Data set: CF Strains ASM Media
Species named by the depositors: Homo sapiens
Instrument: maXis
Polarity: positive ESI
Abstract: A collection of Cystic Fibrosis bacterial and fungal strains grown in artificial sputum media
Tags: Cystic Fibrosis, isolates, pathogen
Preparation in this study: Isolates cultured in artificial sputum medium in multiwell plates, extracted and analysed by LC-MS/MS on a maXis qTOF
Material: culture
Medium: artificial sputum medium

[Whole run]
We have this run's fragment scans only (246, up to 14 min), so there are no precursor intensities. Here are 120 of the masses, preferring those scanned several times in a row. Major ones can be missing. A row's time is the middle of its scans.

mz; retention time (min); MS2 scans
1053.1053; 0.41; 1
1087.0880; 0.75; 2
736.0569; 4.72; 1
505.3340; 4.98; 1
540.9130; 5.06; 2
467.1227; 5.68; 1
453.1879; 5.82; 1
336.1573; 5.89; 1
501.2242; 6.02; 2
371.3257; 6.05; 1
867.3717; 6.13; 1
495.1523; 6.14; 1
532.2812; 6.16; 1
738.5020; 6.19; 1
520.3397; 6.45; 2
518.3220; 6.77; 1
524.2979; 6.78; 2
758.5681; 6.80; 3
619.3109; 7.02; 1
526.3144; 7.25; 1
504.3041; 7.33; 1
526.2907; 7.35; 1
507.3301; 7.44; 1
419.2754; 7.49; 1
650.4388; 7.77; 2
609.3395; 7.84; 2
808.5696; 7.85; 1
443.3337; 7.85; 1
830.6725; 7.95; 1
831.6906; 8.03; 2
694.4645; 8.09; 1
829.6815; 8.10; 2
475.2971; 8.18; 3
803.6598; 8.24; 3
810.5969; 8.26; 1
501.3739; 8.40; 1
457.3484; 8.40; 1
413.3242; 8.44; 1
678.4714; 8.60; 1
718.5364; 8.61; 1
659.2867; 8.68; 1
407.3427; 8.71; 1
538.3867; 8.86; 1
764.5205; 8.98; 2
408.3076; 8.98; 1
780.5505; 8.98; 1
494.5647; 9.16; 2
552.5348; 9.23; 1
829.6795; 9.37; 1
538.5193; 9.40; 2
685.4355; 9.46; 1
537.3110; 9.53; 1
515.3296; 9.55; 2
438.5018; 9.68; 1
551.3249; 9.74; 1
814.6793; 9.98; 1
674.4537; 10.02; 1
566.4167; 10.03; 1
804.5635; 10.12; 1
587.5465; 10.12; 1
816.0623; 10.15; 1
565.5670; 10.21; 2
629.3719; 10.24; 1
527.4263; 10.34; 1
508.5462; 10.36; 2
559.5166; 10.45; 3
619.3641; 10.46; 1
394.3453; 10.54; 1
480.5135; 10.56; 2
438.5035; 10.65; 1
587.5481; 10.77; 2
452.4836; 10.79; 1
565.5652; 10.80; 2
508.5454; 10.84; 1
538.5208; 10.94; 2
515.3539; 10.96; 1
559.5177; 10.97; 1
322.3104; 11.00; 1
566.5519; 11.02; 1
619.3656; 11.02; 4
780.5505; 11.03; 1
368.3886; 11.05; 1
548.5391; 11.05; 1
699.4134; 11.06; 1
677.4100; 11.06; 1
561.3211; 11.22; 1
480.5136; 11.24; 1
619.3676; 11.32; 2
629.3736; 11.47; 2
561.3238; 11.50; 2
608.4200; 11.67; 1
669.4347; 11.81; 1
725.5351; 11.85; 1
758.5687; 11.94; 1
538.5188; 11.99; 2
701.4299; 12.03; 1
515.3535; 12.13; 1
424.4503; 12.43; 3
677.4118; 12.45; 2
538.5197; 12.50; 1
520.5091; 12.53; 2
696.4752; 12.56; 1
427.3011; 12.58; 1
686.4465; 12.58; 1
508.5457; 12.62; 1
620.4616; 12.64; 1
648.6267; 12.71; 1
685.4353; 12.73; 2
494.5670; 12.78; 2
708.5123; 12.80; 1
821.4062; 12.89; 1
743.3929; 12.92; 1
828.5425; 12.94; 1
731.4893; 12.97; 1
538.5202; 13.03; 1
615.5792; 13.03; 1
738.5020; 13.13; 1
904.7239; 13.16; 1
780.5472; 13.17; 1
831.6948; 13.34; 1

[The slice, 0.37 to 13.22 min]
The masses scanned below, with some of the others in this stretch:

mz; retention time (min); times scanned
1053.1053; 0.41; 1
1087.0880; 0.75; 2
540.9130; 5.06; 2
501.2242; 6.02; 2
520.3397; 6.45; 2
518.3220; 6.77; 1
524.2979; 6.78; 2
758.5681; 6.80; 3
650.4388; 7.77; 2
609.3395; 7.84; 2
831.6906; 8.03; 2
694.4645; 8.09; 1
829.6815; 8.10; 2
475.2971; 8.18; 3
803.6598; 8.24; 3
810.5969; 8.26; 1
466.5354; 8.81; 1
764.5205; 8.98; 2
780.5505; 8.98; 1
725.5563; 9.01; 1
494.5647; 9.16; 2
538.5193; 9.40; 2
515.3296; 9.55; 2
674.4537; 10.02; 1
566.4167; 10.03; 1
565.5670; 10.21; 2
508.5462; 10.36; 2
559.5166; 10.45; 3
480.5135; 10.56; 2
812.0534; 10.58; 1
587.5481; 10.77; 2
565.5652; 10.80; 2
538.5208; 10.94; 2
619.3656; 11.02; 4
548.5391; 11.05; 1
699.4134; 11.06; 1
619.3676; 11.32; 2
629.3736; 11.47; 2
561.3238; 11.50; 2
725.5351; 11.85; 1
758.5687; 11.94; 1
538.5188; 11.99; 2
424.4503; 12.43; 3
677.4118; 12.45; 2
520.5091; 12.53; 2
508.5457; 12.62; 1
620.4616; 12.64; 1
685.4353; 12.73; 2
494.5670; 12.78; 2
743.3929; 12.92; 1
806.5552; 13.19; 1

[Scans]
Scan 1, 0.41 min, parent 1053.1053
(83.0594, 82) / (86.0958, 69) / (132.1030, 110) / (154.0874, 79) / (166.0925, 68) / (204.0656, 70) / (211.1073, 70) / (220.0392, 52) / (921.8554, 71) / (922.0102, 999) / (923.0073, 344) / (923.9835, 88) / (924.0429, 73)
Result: Low-mass fragments fit 154.0874 C8H12NO2+, 132.1030 C6H14NO2+, 86.0958 C5H12N+.

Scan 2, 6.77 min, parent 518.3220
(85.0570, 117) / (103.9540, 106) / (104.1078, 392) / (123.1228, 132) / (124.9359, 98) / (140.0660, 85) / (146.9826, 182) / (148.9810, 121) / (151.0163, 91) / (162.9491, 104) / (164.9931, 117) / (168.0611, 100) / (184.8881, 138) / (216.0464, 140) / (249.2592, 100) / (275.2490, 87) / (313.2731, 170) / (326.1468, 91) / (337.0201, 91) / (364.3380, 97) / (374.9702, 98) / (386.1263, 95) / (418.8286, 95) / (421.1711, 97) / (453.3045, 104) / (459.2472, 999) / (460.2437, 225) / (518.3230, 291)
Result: Probably LPC 16:0, C24H50NO7P, as [M+Na]+.

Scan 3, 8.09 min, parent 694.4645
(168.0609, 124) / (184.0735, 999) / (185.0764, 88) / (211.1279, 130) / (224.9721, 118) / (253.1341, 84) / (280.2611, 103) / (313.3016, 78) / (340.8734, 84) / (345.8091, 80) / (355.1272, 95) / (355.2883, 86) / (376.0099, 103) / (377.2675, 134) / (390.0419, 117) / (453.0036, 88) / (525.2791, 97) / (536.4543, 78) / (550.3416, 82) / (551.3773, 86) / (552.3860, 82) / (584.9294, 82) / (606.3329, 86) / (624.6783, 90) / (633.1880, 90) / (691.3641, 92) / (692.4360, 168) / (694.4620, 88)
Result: A weak lead: PS 29:0, C35H68NO10P, [M+H]+.

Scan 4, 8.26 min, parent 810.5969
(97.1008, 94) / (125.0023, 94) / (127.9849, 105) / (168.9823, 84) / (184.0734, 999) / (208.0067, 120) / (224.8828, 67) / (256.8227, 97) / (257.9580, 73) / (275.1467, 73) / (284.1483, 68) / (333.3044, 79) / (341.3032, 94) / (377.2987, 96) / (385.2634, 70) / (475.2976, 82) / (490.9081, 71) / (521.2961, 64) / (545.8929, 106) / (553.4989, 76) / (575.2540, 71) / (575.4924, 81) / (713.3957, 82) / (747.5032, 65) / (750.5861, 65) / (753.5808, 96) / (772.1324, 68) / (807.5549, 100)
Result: [M+H]+ of PC 38:4, C46H84NO8P (rule-based lipid annotation).

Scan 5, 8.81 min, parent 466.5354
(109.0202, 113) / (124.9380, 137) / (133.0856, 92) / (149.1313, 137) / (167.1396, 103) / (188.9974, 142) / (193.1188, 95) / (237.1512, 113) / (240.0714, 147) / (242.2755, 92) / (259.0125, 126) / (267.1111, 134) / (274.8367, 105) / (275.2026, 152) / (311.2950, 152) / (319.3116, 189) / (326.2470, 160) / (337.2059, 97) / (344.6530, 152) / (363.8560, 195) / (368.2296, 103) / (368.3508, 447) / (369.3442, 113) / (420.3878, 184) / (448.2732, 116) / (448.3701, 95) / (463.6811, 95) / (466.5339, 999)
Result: Best ion formula, uncertain: C32H68N+. Much of the strong signal is not assigned to this ion.

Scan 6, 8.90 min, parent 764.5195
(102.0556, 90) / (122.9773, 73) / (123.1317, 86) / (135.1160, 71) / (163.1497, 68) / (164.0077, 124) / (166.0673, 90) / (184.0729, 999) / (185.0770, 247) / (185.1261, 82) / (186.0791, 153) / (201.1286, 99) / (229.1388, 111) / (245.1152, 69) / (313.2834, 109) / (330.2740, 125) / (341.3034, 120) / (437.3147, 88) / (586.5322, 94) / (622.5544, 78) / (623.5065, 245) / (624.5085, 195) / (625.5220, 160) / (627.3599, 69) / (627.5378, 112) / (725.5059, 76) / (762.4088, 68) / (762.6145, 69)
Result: Best ion formula, uncertain: C43H75NO8P+. Class: Glycerophospholipids.

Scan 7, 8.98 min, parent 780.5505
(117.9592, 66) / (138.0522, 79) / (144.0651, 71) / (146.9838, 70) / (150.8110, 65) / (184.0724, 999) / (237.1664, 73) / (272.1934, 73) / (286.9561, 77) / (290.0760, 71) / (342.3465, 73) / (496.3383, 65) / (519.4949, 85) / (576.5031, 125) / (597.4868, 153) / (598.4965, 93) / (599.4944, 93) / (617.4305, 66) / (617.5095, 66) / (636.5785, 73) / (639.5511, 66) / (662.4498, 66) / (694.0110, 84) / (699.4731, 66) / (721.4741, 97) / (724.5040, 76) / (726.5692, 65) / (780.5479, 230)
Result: C44H79NO8P+; most likely C44H78NO8P as [M+H]+. No structure assigned.

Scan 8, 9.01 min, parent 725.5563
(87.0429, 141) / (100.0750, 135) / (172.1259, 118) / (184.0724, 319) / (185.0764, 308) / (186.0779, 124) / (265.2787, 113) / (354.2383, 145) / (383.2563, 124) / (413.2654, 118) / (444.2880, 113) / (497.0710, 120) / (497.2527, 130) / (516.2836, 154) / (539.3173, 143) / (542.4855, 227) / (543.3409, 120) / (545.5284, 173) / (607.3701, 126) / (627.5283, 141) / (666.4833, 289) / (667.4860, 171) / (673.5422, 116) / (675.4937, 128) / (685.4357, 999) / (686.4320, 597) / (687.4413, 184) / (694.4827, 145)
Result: Best ion formula, uncertain: C41H78N2O6P+. A better scan would help confirm this.

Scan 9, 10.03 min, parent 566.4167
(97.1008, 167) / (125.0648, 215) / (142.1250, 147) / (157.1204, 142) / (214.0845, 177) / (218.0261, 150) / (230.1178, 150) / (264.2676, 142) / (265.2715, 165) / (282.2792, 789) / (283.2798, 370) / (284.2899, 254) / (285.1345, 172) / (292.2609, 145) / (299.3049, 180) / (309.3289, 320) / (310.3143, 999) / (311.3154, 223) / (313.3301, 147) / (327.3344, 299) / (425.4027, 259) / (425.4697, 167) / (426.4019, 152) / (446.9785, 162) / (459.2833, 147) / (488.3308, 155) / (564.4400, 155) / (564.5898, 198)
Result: Best ion formula, uncertain: C31H56N3O6+.

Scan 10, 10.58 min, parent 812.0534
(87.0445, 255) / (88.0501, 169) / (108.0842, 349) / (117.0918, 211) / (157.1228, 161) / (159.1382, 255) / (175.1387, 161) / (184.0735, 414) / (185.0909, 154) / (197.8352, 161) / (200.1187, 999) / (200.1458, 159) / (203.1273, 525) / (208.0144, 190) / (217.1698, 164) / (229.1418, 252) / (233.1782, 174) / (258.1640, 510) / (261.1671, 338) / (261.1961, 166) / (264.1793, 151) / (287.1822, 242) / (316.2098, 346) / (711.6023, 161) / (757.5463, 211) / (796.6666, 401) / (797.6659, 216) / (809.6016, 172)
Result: Low-mass fragments fit 117.0918 C6H13O2+, 87.0445 C4H7O2+.

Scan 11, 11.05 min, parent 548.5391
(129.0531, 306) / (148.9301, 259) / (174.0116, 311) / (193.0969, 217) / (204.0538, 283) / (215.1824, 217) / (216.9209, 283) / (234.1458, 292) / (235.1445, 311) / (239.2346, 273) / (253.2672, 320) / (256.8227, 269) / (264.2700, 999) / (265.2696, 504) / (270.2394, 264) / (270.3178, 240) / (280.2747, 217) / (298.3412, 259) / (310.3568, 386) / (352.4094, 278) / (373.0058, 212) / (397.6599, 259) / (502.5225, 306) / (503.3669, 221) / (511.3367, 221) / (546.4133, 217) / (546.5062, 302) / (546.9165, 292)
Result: Fragments are those of a ceramide. Mass fits Cer 18:1;O2/18:0, C36H71NO3, as [M+H-H2O]+. Double-bond positions are not determined.

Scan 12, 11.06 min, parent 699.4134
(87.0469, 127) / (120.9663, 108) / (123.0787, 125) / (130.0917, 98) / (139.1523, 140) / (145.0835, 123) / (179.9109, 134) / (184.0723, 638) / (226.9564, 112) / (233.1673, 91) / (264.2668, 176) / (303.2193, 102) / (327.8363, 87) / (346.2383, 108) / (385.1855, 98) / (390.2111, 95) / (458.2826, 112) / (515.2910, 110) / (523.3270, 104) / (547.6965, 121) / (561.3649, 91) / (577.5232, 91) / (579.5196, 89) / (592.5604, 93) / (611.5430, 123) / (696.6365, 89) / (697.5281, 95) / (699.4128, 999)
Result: No annotation.

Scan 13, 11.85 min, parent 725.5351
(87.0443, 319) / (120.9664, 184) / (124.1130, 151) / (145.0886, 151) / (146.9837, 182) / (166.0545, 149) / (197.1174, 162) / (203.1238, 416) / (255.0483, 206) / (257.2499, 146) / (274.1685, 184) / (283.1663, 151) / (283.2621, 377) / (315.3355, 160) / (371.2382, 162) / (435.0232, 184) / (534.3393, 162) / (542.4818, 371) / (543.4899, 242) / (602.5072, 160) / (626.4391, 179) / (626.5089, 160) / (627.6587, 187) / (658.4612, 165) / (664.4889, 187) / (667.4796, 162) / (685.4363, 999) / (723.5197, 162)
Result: Low-mass fragments fit 124.1130 C8H14N+, 87.0443 C4H7O2+.

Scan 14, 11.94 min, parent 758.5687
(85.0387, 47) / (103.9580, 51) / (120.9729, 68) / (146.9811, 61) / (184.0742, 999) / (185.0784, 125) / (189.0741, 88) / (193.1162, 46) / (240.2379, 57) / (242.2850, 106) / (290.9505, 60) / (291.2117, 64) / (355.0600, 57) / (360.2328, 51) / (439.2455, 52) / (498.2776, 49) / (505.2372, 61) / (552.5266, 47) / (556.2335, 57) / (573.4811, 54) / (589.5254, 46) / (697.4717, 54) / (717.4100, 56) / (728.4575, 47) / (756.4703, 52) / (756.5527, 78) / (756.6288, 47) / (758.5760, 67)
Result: C42H81NO8P+; most likely C42H80NO8P as [M+H]+. No structure assigned.

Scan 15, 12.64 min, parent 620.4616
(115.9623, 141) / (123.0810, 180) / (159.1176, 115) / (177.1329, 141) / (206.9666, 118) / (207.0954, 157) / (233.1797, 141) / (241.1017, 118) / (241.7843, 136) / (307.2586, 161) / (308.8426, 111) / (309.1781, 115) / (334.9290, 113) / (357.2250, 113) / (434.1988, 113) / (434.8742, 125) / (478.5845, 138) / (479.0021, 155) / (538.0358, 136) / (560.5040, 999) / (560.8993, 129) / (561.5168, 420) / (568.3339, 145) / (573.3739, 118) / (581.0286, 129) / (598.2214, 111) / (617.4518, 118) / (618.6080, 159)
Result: Low-mass fragments fit 159.1176 C12H15+.

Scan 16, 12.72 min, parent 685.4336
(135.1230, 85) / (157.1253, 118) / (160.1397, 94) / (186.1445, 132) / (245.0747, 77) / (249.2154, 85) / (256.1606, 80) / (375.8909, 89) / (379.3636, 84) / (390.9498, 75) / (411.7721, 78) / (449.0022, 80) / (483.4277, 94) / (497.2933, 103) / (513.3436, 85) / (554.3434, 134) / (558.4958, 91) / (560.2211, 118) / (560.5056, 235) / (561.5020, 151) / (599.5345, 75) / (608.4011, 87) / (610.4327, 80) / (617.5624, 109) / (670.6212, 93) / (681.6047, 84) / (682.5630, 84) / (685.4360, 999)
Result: Best ion formula, uncertain: C42H63NaO4P+. Another ion of the same compound would help confirm this.

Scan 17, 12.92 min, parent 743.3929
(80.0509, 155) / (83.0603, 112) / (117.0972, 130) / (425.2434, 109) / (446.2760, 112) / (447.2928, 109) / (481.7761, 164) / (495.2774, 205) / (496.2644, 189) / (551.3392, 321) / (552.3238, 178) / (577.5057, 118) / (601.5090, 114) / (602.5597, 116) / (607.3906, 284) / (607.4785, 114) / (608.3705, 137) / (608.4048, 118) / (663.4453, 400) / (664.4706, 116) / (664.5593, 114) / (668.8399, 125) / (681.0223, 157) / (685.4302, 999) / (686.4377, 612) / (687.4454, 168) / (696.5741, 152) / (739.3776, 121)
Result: Low-mass fragments fit 83.0603 C4H7N2+, 80.0509 C5H6N+.

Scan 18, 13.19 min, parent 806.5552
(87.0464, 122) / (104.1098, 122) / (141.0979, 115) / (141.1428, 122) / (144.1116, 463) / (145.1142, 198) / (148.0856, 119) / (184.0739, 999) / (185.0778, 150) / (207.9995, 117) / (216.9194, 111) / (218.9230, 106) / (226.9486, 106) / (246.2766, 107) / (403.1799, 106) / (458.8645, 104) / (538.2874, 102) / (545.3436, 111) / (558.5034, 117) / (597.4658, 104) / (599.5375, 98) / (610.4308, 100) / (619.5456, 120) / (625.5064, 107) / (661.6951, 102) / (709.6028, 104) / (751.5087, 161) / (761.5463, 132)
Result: Best ion formula, uncertain: C42H81NO11P+.

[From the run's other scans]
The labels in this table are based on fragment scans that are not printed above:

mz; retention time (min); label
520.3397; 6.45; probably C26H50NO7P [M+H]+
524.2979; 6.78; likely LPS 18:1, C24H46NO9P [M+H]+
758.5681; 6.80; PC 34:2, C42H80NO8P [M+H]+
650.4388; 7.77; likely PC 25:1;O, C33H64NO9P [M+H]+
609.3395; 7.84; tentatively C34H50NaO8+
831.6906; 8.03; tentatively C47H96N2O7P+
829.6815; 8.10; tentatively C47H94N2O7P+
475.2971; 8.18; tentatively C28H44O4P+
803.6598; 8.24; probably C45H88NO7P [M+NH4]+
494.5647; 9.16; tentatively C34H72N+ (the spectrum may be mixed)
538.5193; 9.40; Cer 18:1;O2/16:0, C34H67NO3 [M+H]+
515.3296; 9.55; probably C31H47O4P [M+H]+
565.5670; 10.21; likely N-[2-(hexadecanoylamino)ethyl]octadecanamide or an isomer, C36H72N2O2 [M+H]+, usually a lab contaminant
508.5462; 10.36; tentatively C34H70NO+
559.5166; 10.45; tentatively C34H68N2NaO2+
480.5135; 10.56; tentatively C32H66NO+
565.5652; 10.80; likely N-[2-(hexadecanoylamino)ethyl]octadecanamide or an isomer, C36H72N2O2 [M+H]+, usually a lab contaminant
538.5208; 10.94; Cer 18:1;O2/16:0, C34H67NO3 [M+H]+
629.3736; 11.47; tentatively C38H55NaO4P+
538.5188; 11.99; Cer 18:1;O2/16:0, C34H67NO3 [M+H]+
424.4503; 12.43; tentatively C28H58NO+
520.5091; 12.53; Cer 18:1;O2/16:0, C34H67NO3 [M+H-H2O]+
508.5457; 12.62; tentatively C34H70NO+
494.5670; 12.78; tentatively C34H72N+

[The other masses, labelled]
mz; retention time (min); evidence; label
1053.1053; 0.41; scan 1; unknown
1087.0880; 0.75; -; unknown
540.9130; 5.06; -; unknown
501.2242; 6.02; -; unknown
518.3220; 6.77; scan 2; likely LPC 16:0, C24H50NO7P [M+Na]+
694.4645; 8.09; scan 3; tentatively PS 29:0, C35H68NO10P [M+H]+
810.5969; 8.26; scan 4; PC 38:4, C46H84NO8P [M+H]+
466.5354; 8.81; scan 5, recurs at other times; tentatively C32H68N+ (the spectrum may be mixed) (perhaps background, or a peak's tail)
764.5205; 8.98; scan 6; tentatively C43H75NO8P+
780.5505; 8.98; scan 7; probably C44H78NO8P [M+H]+
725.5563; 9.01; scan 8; tentatively C41H78N2O6P+
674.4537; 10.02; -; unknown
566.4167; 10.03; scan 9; tentatively C31H56N3O6+
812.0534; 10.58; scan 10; unknown
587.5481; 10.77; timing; probably [M+Na]+ of the molecule that gives 565.5652 (likely N-[2-(hexadecanoylamino)ethyl]octadecanamide or an isomer), usually a lab contaminant
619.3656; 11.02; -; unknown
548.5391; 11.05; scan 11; Cer 18:1;O2/18:0, C36H71NO3 [M+H-H2O]+
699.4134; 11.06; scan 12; unknown
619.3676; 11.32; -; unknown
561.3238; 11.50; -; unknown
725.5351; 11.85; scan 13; unknown
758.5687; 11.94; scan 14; probably C42H80NO8P [M+H]+
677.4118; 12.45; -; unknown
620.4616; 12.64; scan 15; unknown
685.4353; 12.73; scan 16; tentatively C42H63NaO4P+
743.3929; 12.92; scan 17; unknown
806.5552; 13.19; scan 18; tentatively C42H81NO11P+

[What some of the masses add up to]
- At 10.80 min, 2 masses probably come from one molecule, likely N-[2-(hexadecanoylamino)ethyl]octadecanamide or an isomer (C36H72N2O2), usually a lab contaminant: 565.5652 [M+H]+ and 587.5481 [M+Na]+.